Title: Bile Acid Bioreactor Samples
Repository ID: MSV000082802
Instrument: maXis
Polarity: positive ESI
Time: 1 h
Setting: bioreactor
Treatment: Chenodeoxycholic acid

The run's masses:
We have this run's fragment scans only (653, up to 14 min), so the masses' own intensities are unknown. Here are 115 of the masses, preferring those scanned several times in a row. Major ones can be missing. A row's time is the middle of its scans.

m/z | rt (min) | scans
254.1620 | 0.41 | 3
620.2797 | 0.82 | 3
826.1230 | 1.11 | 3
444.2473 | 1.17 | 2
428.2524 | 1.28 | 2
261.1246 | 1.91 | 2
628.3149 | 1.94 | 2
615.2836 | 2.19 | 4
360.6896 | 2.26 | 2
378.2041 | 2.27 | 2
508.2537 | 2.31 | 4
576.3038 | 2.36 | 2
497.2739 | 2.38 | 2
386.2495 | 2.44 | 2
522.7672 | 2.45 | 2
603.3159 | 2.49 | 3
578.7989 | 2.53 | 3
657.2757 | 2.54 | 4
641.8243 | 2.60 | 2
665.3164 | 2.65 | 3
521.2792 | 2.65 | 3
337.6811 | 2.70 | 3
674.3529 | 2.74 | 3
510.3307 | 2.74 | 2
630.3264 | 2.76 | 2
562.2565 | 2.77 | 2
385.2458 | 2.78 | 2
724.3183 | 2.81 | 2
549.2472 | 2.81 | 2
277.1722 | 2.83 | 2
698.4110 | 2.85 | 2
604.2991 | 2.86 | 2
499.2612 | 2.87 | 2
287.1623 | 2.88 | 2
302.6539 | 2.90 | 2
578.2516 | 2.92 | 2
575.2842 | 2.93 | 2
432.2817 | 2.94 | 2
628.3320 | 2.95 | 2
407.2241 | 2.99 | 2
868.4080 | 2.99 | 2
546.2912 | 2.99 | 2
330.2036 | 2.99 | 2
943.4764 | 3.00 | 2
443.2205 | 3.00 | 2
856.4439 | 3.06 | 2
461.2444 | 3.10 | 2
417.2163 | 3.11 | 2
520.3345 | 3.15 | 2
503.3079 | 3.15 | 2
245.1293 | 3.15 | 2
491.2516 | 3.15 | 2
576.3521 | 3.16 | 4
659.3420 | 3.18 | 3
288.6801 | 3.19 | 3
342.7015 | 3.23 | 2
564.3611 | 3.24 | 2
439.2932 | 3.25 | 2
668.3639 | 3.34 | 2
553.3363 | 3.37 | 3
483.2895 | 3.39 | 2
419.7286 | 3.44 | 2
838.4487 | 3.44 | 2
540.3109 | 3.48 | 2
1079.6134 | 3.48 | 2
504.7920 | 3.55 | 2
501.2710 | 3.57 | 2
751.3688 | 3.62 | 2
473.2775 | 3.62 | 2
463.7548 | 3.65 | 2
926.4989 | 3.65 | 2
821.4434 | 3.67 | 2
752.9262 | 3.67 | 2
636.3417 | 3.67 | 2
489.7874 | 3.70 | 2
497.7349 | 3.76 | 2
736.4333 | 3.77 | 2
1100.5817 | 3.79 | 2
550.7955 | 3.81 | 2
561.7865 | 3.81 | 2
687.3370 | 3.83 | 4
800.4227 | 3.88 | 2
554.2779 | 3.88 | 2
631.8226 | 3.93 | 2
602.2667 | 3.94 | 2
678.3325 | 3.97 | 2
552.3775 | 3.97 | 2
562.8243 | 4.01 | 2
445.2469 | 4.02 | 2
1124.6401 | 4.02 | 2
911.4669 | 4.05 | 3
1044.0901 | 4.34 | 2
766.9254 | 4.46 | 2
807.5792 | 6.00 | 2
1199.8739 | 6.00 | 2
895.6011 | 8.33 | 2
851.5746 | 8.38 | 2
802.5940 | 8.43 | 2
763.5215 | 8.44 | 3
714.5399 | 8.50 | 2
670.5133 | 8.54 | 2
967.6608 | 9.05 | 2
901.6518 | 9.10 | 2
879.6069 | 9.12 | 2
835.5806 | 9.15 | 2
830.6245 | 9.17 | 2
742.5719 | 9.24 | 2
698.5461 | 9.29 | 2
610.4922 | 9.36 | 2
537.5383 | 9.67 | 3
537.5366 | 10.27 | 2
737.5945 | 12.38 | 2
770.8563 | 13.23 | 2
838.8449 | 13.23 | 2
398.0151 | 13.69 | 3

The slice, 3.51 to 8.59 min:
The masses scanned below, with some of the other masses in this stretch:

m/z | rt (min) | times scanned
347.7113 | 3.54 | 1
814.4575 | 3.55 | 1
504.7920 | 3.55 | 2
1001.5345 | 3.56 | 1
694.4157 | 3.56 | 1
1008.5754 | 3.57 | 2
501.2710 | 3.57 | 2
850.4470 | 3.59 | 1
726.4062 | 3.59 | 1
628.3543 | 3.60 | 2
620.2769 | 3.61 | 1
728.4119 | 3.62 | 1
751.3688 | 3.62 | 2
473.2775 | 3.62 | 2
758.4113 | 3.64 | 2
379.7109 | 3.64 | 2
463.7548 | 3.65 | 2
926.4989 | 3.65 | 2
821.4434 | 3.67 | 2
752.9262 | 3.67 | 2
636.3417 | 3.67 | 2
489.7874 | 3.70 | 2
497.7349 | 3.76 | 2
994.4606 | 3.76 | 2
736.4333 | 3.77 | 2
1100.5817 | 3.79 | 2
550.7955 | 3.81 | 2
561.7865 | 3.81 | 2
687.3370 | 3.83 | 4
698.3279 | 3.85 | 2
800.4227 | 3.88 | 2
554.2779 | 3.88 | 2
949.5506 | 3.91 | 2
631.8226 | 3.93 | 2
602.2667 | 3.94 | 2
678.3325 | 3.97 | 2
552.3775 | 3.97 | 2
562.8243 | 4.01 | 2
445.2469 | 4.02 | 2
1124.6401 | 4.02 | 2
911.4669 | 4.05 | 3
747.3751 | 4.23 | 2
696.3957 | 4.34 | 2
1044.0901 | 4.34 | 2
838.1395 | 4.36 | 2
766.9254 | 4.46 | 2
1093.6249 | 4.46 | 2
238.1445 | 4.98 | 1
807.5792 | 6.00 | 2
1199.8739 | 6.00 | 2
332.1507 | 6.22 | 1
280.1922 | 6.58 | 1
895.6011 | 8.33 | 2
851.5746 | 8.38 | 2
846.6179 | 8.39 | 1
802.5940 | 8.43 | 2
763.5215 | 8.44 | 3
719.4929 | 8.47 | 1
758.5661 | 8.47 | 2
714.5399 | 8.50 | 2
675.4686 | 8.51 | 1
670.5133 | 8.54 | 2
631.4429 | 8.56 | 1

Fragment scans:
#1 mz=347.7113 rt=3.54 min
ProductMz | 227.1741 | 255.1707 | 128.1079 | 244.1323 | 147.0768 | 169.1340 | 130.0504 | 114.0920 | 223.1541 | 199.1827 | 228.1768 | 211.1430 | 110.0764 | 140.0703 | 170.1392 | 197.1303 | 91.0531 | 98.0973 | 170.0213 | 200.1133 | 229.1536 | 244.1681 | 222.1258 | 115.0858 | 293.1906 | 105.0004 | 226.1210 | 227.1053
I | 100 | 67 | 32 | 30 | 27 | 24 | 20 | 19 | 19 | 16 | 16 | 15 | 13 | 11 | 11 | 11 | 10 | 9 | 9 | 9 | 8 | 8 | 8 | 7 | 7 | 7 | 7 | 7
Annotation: Fragments with one fitting formula: 115.0858 C5H11N2O+, 98.0973 C6H12N+. No formula scored well. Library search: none.

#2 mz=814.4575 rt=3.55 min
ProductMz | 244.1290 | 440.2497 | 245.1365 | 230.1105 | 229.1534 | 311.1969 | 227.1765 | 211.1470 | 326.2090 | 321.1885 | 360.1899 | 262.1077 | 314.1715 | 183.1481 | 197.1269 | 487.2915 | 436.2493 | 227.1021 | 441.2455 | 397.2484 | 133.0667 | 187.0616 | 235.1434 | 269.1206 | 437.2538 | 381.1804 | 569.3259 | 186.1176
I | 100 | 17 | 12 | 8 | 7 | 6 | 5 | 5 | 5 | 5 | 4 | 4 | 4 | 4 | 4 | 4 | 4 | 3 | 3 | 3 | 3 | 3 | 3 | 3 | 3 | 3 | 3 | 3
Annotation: Ion C37H64N7O13+, likely [M+H]+ of C37H63N7O13; structure open.
Peaks:
229.1534 C11H21N2O3+
227.1765 C12H23N2O2+
211.1470 C16H19+

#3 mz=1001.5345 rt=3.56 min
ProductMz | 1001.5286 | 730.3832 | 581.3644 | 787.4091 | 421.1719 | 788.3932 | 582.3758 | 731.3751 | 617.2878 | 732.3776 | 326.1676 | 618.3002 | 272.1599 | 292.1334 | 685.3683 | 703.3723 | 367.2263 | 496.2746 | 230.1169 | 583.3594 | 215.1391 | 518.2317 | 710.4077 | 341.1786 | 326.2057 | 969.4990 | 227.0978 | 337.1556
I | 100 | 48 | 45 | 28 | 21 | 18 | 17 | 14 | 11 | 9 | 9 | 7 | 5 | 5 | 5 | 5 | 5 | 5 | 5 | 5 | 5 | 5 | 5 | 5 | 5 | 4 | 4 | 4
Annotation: Tentatively CC(C)CC(NC(=O)C(NC(=O)C1CCCN1C(=O)C(CCC(=O)O)NC(=O)C(CCC(N)=O)NC(=O)C(N)Cc1ccc(O)cc1)C(C)C)C(=O)NCC(=O)N1CCCC1C(=O)NC(C(=O)O)C(C)C or a related isomer (C47H72N10O14, [M+H]+).
Structure candidates for C47H72N10O14 [M+H]+, most likely first:
43% CC(C)CC(NC(=O)C(NC(=O)C1CCCN1C(=O)C(CCC(=O)O)NC(=O)C(CCC(N)=O)NC(=O)C(N)Cc1ccc(O)cc1)C(C)C)C(=O)NCC(=O)N1CCCC1C(=O)NC(C(=O)O)C(C)C
57% not listed
Peaks:
1001.5286 C47H73N10O14+ precursor
969.4990 C46H69N10O13+ (CH4O lost)
215.1391 C10H19N2O3+

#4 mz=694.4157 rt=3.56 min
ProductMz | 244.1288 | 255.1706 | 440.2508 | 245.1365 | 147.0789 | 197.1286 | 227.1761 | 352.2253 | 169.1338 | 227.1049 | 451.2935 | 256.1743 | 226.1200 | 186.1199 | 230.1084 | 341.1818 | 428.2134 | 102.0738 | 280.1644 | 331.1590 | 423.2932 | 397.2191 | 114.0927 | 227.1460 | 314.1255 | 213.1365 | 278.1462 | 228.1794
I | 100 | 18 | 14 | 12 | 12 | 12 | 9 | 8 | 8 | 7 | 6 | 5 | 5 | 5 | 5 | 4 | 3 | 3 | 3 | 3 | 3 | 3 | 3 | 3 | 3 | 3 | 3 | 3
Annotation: Ion C33H56N7O9+, likely [M+H]+ of C33H55N7O9; structure open.
Peaks:
255.1706 C13H23N2O3+
227.1761 C12H23N2O2+
197.1286 C10H17N2O2+
169.1338 C9H17N2O+

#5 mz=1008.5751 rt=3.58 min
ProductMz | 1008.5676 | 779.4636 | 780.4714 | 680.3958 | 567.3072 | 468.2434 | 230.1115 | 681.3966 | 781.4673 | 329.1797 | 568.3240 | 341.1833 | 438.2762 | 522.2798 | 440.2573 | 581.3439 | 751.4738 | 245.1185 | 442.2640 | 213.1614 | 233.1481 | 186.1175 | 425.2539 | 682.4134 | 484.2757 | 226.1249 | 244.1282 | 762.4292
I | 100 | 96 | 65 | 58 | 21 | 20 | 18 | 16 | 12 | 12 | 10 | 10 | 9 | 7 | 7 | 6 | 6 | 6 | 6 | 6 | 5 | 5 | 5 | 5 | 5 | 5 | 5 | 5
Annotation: Tentatively CCC(C)C(NC(=O)C(CCC(=O)O)NC(=O)C(CC(C)C)NC(=O)C(CCC(N)=O)NC(=O)C1CCCN1C(=O)C(N)C(C)C)C(=O)NC(C(=O)N1CCCC1C(=O)NC(CC(N)=O)C(=O)O)C(C)C or a related isomer (C46H77N11O14, [M+H]+).

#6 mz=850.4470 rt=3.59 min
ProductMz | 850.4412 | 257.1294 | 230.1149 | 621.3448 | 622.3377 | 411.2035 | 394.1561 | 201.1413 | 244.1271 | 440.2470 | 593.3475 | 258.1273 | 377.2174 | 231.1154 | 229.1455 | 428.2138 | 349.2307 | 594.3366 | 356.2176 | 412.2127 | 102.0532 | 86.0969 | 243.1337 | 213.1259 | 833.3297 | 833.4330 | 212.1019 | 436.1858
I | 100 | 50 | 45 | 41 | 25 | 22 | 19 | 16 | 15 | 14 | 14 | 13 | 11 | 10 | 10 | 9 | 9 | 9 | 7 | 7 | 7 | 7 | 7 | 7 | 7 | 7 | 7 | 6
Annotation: Fragments with one fitting formula: 102.0532 C4H8NO2+, 86.0969 C5H12N+. No formula scored well. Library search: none.

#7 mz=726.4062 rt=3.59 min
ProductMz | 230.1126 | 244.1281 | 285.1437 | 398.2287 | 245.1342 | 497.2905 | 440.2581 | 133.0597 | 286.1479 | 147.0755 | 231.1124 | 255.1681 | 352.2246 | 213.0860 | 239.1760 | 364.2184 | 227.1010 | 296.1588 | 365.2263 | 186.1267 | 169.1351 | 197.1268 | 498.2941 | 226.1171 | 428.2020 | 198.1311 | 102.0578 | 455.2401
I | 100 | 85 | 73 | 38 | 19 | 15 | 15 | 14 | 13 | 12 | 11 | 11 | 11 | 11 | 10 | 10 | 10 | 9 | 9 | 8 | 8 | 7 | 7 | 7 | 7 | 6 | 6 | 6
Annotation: Best ion formula, uncertain: C33H56N7O11+.
Peaks:
364.2184 C14H30N5O6+
239.1760 C13H23N2O2+
231.1124 C13H15N2O2+
186.1267 C13H16N+
169.1351 C9H17N2O+
147.0755 C5H11N2O3+
133.0597 C4H9N2O3+

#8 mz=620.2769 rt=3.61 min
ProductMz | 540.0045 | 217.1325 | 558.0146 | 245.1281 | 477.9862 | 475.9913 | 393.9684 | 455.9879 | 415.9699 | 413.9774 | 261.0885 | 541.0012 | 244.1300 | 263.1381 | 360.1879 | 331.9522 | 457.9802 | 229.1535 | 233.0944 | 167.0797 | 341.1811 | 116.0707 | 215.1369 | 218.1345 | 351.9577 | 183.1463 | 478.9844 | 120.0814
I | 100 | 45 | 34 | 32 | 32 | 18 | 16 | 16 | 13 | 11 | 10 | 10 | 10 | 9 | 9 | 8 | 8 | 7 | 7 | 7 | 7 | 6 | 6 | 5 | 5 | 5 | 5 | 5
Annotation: Ion C29H42N5O8S+, likely [M+H]+ of C29H41N5O8S; structure open. Much of the strong signal is not assigned to this ion.

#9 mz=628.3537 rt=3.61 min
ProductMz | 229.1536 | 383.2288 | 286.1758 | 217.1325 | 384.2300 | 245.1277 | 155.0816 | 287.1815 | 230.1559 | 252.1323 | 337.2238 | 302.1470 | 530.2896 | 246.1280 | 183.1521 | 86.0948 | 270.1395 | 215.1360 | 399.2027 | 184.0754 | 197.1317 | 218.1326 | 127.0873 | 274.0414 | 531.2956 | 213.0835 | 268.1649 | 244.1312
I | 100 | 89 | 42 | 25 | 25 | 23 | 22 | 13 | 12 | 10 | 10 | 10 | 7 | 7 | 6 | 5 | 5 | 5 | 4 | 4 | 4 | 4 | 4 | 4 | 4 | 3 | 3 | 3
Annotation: Tentatively Isoleucine, L-prolyl-phenylalanyl-prolylglycyl-prolyl-, CCC(C)C(NC(=O)C1CCCN1C(=O)CNC(=O)C1CCCN1C(=O)C(Cc1ccccc1)NC(=O)C1CCCN1)C(=O)O or a related isomer (C32H46N6O7, [M+H]+). The selected precursor is its M+1 isotope peak.

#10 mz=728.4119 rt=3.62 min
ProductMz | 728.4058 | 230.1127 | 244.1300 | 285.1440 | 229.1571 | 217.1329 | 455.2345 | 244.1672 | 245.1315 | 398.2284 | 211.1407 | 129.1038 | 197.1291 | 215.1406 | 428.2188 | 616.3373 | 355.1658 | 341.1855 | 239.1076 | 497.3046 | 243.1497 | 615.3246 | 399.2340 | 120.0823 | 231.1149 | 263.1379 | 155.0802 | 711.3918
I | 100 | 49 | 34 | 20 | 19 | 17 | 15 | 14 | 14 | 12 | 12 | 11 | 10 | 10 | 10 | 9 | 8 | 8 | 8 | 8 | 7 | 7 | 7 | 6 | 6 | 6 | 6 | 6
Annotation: Fragments with one fitting formula: 129.1038 C6H13N2O+. No formula scored well. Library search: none.

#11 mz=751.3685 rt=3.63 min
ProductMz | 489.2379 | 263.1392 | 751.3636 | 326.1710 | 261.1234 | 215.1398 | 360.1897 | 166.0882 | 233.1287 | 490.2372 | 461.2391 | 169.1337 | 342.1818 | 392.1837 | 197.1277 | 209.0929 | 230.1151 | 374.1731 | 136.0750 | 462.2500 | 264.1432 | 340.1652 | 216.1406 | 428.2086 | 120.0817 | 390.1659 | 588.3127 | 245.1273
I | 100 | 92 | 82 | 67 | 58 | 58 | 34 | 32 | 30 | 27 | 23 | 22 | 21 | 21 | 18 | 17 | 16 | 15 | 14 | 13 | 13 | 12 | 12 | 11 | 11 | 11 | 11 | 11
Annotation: [M+H]+ of C38H50N6O10; probably CC(C)C(NC(=O)C1CCCN1C(=O)C(N)Cc1ccc(O)cc1)C(=O)NC(CCC(=O)O)C(=O)N1CCCC1C(=O)NC(Cc1ccccc1)C(=O)O or a near isomer. Likely class: Carboxylic acids and derivatives. A better scan would help confirm this.
Peaks:
751.3636 C38H51N6O10+ precursor
326.1710 C15H24N3O5+
263.1392 C14H19N2O3+
261.1234 C14H17N2O3+
245.1273 C14H17N2O2+
233.1287 C13H17N2O2+
215.1398 C10H19N2O3+
209.0929 C10H13N2O3+
197.1277 C10H17N2O2+
169.1337 C9H17N2O+
166.0882 C9H12NO2+
136.0750 C8H10NO+
120.0817 C8H10N+

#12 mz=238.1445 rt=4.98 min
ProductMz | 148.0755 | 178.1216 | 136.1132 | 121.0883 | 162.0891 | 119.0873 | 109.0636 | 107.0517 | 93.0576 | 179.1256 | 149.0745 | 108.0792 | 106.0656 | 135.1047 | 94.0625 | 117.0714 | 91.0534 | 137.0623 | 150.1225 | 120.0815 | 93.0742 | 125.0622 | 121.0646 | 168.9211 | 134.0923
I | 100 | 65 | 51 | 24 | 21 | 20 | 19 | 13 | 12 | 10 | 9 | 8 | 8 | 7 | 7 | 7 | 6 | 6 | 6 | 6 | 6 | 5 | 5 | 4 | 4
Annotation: Ion C13H20NO3+, likely [M+H]+ of C13H19NO3; structure open.
Peaks:
178.1216 C11H16NO+ (C2H4O2 lost)
148.0755 C9H10NO+ (C4H10O2 lost)
136.1132 C9H14N+
121.0646 C8H9O+
120.0815 C8H10N+
119.0873 C9H11+
117.0714 C9H9+
109.0636 C7H9O+
108.0792 C7H10N+
106.0656 C7H8N+
91.0534 C7H7+

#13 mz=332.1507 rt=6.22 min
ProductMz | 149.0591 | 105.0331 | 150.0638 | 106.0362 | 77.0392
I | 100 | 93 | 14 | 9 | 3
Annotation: Diethylene glycol dibenzoate, O=C(OCCOCCOC(=O)c1ccccc1)c1ccccc1; C18H18O5, [M+NH4]+. No standard was run. Likely class: Benzene and substituted derivatives.
Structure candidates for C18H18O5 [M+NH4]+, most likely first:
95% Diethylene glycol dibenzoate, O=C(OCCOCCOC(=O)c1ccccc1)c1ccccc1
5% not listed
Peaks:
149.0591 C9H9O2+ (piece *CCOC(=O)c1ccccc1)
105.0331 C7H5O+ benzoyl

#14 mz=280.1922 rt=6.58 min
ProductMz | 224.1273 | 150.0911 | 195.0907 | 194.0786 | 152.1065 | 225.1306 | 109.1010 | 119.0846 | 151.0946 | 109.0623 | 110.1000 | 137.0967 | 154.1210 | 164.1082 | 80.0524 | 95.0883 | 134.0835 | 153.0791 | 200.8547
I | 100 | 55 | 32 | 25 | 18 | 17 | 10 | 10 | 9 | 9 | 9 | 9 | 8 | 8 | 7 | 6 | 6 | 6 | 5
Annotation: Ion C16H26NO3+, likely [M+H]+ of C16H25NO3; structure open.
Peaks:
224.1273 C12H18NO3+ (C4H8 lost)
164.1082 C10H14NO+
154.1210 C9H16NO+
152.1065 C9H14NO+
150.0911 C9H12NO+
137.0967 C9H13O+
119.0846 C9H11+
109.1010 C8H13+

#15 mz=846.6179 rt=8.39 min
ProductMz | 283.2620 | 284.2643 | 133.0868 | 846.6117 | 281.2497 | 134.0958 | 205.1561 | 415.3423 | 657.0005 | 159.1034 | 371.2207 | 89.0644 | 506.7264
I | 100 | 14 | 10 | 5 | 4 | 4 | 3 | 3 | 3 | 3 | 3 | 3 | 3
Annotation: [M+NH4]+ of C42H84O15; probably CCCCCCCCCCCCCCCC(=O)OCCOCCOCCOCCOCCOCCOCCOCCOCCOCCOCCOCCOCCO or a near isomer.
Peaks:
846.6117 C42H88NO15+ precursor
283.2620 C18H35O2+
281.2497 C18H33O2+
133.0868 C6H13O3+

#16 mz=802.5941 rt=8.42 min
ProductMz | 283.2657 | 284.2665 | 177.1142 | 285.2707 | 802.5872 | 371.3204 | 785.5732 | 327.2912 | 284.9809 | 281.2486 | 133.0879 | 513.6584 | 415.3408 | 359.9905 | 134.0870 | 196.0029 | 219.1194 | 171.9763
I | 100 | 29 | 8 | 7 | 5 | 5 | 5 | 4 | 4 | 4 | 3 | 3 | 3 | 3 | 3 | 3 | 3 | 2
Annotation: Tentatively CCCCCCCCCCCCCCCC(=O)OCCOCCOCCOCCOCCOCCOCCOCCOCCOCCOCCOCCO or a related isomer (C40H80O14, [M+NH4]+). Likely class: Fatty Acyls.
Peaks:
802.5872 C40H84NO14+ precursor
327.2912 C20H39O3+
283.2657 C18H35O2+

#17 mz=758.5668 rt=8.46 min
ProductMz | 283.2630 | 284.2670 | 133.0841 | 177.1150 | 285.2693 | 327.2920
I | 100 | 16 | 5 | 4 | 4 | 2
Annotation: [M+NH4]+ of C38H76O13; probably CCCCCCCCCCCCCCCC(=O)OCCOCCOCCOCCOCCOCCOCCOCCOCCOCCOCCO or a near isomer. Likely class: Fatty Acyls.
Peaks:
283.2630 C18H35O2+
133.0841 C6H13O3+

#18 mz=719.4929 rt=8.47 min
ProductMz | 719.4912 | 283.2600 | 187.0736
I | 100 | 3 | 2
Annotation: Ion C36H72NaO12+, likely [M+Na]+ of C36H72O12; structure open. A better scan would help confirm this.
Structure candidates for C36H72O12 [M+Na]+, most likely first:
38% CCCCCCCCCCCCCCCC(=O)OCCOCCOCCOCCOCCOCCOCCOCCOCCOCCO
62% not listed
Peaks:
719.4912 C36H72NaO12+ precursor
283.2600 C18H35O2+

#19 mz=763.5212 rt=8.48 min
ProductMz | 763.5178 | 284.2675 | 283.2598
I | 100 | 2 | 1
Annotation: Elutes with scan 17, and the two masses fit one molecule, C38H76O13, as [M+NH4]+ there and [M+Na]+ here. [M+Na]+ of C38H76O13; probably CCCCCCCCCCCCCCCC(=O)OCCOCCOCCOCCOCCOCCOCCOCCOCCOCCOCCO or a near isomer.
Peaks:
763.5178 C38H76NaO13+ precursor
283.2598 C18H35O2+

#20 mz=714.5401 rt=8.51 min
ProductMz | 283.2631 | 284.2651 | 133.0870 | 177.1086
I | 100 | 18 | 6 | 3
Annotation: Appears at about the same time as scan 18, and the two masses fit one molecule, C36H72O12, as [M+Na]+ there and [M+NH4]+ here. [M+NH4]+ of C36H72O12; probably CCCCCCCCCCCCCCCC(=O)OCCOCCOCCOCCOCCOCCOCCOCCOCCOCCO or a near isomer.
Peaks:
283.2631 C18H35O2+
133.0870 C6H13O3+

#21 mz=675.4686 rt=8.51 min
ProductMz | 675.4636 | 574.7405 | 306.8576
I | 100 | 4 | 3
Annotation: Composition C34H68NaO11+; not identified further. This ion alone may not settle the call.

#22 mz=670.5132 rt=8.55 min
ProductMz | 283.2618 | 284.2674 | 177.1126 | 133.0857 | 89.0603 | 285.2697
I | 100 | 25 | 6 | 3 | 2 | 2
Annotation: [M+NH4]+ of C34H68O11; probably CCCCCCCCCCCCCCCC(=O)OCCOCCOCCOCCOCCOCCOCCOCCOCCO or a near isomer. Likely class: Fatty Acyls.
Peaks:
283.2618 C18H35O2+
177.1126 C8H17O4+

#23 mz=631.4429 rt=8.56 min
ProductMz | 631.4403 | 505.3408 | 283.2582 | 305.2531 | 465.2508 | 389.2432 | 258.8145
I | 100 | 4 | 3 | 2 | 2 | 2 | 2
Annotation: Best ion formula, uncertain: C32H64NaO10+. This ion alone may not settle the call.

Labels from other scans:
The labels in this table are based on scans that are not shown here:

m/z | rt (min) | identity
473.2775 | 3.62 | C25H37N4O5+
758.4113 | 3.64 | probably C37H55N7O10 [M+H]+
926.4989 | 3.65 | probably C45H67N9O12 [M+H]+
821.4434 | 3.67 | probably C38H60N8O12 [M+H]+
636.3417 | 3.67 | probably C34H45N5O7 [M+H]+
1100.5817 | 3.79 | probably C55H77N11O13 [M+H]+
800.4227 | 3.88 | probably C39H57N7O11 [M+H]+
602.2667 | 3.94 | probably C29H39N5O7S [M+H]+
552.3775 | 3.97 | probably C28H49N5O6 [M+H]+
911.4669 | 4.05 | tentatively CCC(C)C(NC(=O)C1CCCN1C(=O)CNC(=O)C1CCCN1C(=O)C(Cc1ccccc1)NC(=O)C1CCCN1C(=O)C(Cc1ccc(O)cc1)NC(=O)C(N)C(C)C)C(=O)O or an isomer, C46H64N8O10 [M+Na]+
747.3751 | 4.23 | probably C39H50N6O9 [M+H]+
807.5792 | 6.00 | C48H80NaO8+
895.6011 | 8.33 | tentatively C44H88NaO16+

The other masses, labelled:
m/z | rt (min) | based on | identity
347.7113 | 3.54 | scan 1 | no label
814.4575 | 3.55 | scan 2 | probably C37H63N7O13 [M+H]+
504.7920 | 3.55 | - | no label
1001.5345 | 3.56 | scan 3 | tentatively CC(C)CC(NC(=O)C(NC(=O)C1CCCN1C(=O)C(CCC(=O)O)NC(=O)C(CCC(N)=O)NC(=O)C(N)Cc1ccc(O)cc1)C(C)C)C(=O)NCC(=O)N1CCCC1C(=O)NC(C(=O)O)C(C)C or an isomer, C47H72N10O14 [M+H]+
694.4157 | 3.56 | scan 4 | probably C33H55N7O9 [M+H]+
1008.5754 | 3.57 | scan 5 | tentatively CCC(C)C(NC(=O)C(CCC(=O)O)NC(=O)C(CC(C)C)NC(=O)C(CCC(N)=O)NC(=O)C1CCCN1C(=O)C(N)C(C)C)C(=O)NC(C(=O)N1CCCC1C(=O)NC(CC(N)=O)C(=O)O)C(C)C or an isomer, C46H77N11O14 [M+H]+
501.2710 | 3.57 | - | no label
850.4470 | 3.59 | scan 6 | no label
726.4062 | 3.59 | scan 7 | tentatively C33H56N7O11+
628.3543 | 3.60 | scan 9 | perhaps an isotope peak of C32H47N6O7+
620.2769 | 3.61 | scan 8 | probably C29H41N5O8S [M+H]+ (the spectrum may be mixed)
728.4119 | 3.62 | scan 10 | no label
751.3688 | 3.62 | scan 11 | likely CC(C)C(NC(=O)C1CCCN1C(=O)C(N)Cc1ccc(O)cc1)C(=O)NC(CCC(=O)O)C(=O)N1CCCC1C(=O)NC(Cc1ccccc1)C(=O)O or an isomer, C38H50N6O10 [M+H]+
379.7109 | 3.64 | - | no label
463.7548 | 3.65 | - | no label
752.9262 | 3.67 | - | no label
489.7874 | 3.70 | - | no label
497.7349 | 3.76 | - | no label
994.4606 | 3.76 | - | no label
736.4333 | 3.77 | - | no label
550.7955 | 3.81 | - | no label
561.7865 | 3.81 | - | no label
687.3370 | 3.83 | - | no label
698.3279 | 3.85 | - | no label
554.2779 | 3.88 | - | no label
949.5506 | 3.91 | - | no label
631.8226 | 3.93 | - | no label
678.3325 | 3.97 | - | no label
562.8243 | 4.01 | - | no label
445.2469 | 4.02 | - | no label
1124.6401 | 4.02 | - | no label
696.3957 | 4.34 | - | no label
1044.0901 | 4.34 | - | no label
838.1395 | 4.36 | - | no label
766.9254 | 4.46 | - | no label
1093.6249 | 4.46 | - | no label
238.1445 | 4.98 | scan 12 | probably C13H19NO3 [M+H]+
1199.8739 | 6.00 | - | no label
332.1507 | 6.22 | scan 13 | Diethylene glycol dibenzoate, C18H18O5 [M+NH4]+, usually a lab contaminant
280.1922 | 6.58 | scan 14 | probably C16H25NO3 [M+H]+
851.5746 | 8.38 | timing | probably [M+Na]+ of the molecule that gives 846.6179 (C42H84O15), usually a lab contaminant
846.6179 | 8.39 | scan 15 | likely CCCCCCCCCCCCCCCC(=O)OCCOCCOCCOCCOCCOCCOCCOCCOCCOCCOCCOCCOCCO or an isomer, C42H84O15 [M+NH4]+, usually a lab contaminant
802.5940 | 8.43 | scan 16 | tentatively CCCCCCCCCCCCCCCC(=O)OCCOCCOCCOCCOCCOCCOCCOCCOCCOCCOCCOCCO or an isomer, C40H80O14 [M+NH4]+, usually a lab contaminant
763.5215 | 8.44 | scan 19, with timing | probably [M+Na]+ of the molecule that gives 758.5661 (C38H76O13), usually a lab contaminant
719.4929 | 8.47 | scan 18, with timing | probably [M+Na]+ of the molecule that gives 714.5399 (C36H72O12), usually a lab contaminant
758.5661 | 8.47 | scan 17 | likely CCCCCCCCCCCCCCCC(=O)OCCOCCOCCOCCOCCOCCOCCOCCOCCOCCOCCO or an isomer, C38H76O13 [M+NH4]+, usually a lab contaminant
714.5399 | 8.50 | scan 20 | likely CCCCCCCCCCCCCCCC(=O)OCCOCCOCCOCCOCCOCCOCCOCCOCCOCCO or an isomer, C36H72O12 [M+NH4]+, usually a lab contaminant
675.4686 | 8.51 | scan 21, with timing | probably [M+Na]+ of the molecule that gives 670.5133 (C34H68O11), usually a lab contaminant
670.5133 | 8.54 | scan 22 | likely CCCCCCCCCCCCCCCC(=O)OCCOCCOCCOCCOCCOCCOCCOCCOCCO or an isomer, C34H68O11 [M+NH4]+, usually a lab contaminant
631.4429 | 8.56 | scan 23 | tentatively C32H64NaO10+

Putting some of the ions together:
- At 8.39 min, 2 masses probably come from one molecule, likely CCCCCCCCCCCCCCCC(=O)OCCOCCOCCOCCOCCOCCOCCOCCOCCOCCOCCOCCOCCO or an isomer (C42H84O15), usually a lab contaminant: 846.6179 [M+NH4]+ and 851.5746 [M+Na]+.
- At 8.47 min, 2 masses probably come from one molecule, likely CCCCCCCCCCCCCCCC(=O)OCCOCCOCCOCCOCCOCCOCCOCCOCCOCCOCCO or an isomer (C38H76O13), usually a lab contaminant: 758.5661 [M+NH4]+ and 763.5215 [M+Na]+.
- At 8.50 min, 2 masses probably come from one molecule, likely CCCCCCCCCCCCCCCC(=O)OCCOCCOCCOCCOCCOCCOCCOCCOCCOCCO or an isomer (C36H72O12), usually a lab contaminant: 714.5399 [M+NH4]+ and 719.4929 [M+Na]+.
- At 8.54 min, 2 masses probably come from one molecule, likely CCCCCCCCCCCCCCCC(=O)OCCOCCOCCOCCOCCOCCOCCOCCOCCO or an isomer (C34H68O11), usually a lab contaminant: 670.5133 [M+NH4]+ and 675.4686 [M+Na]+.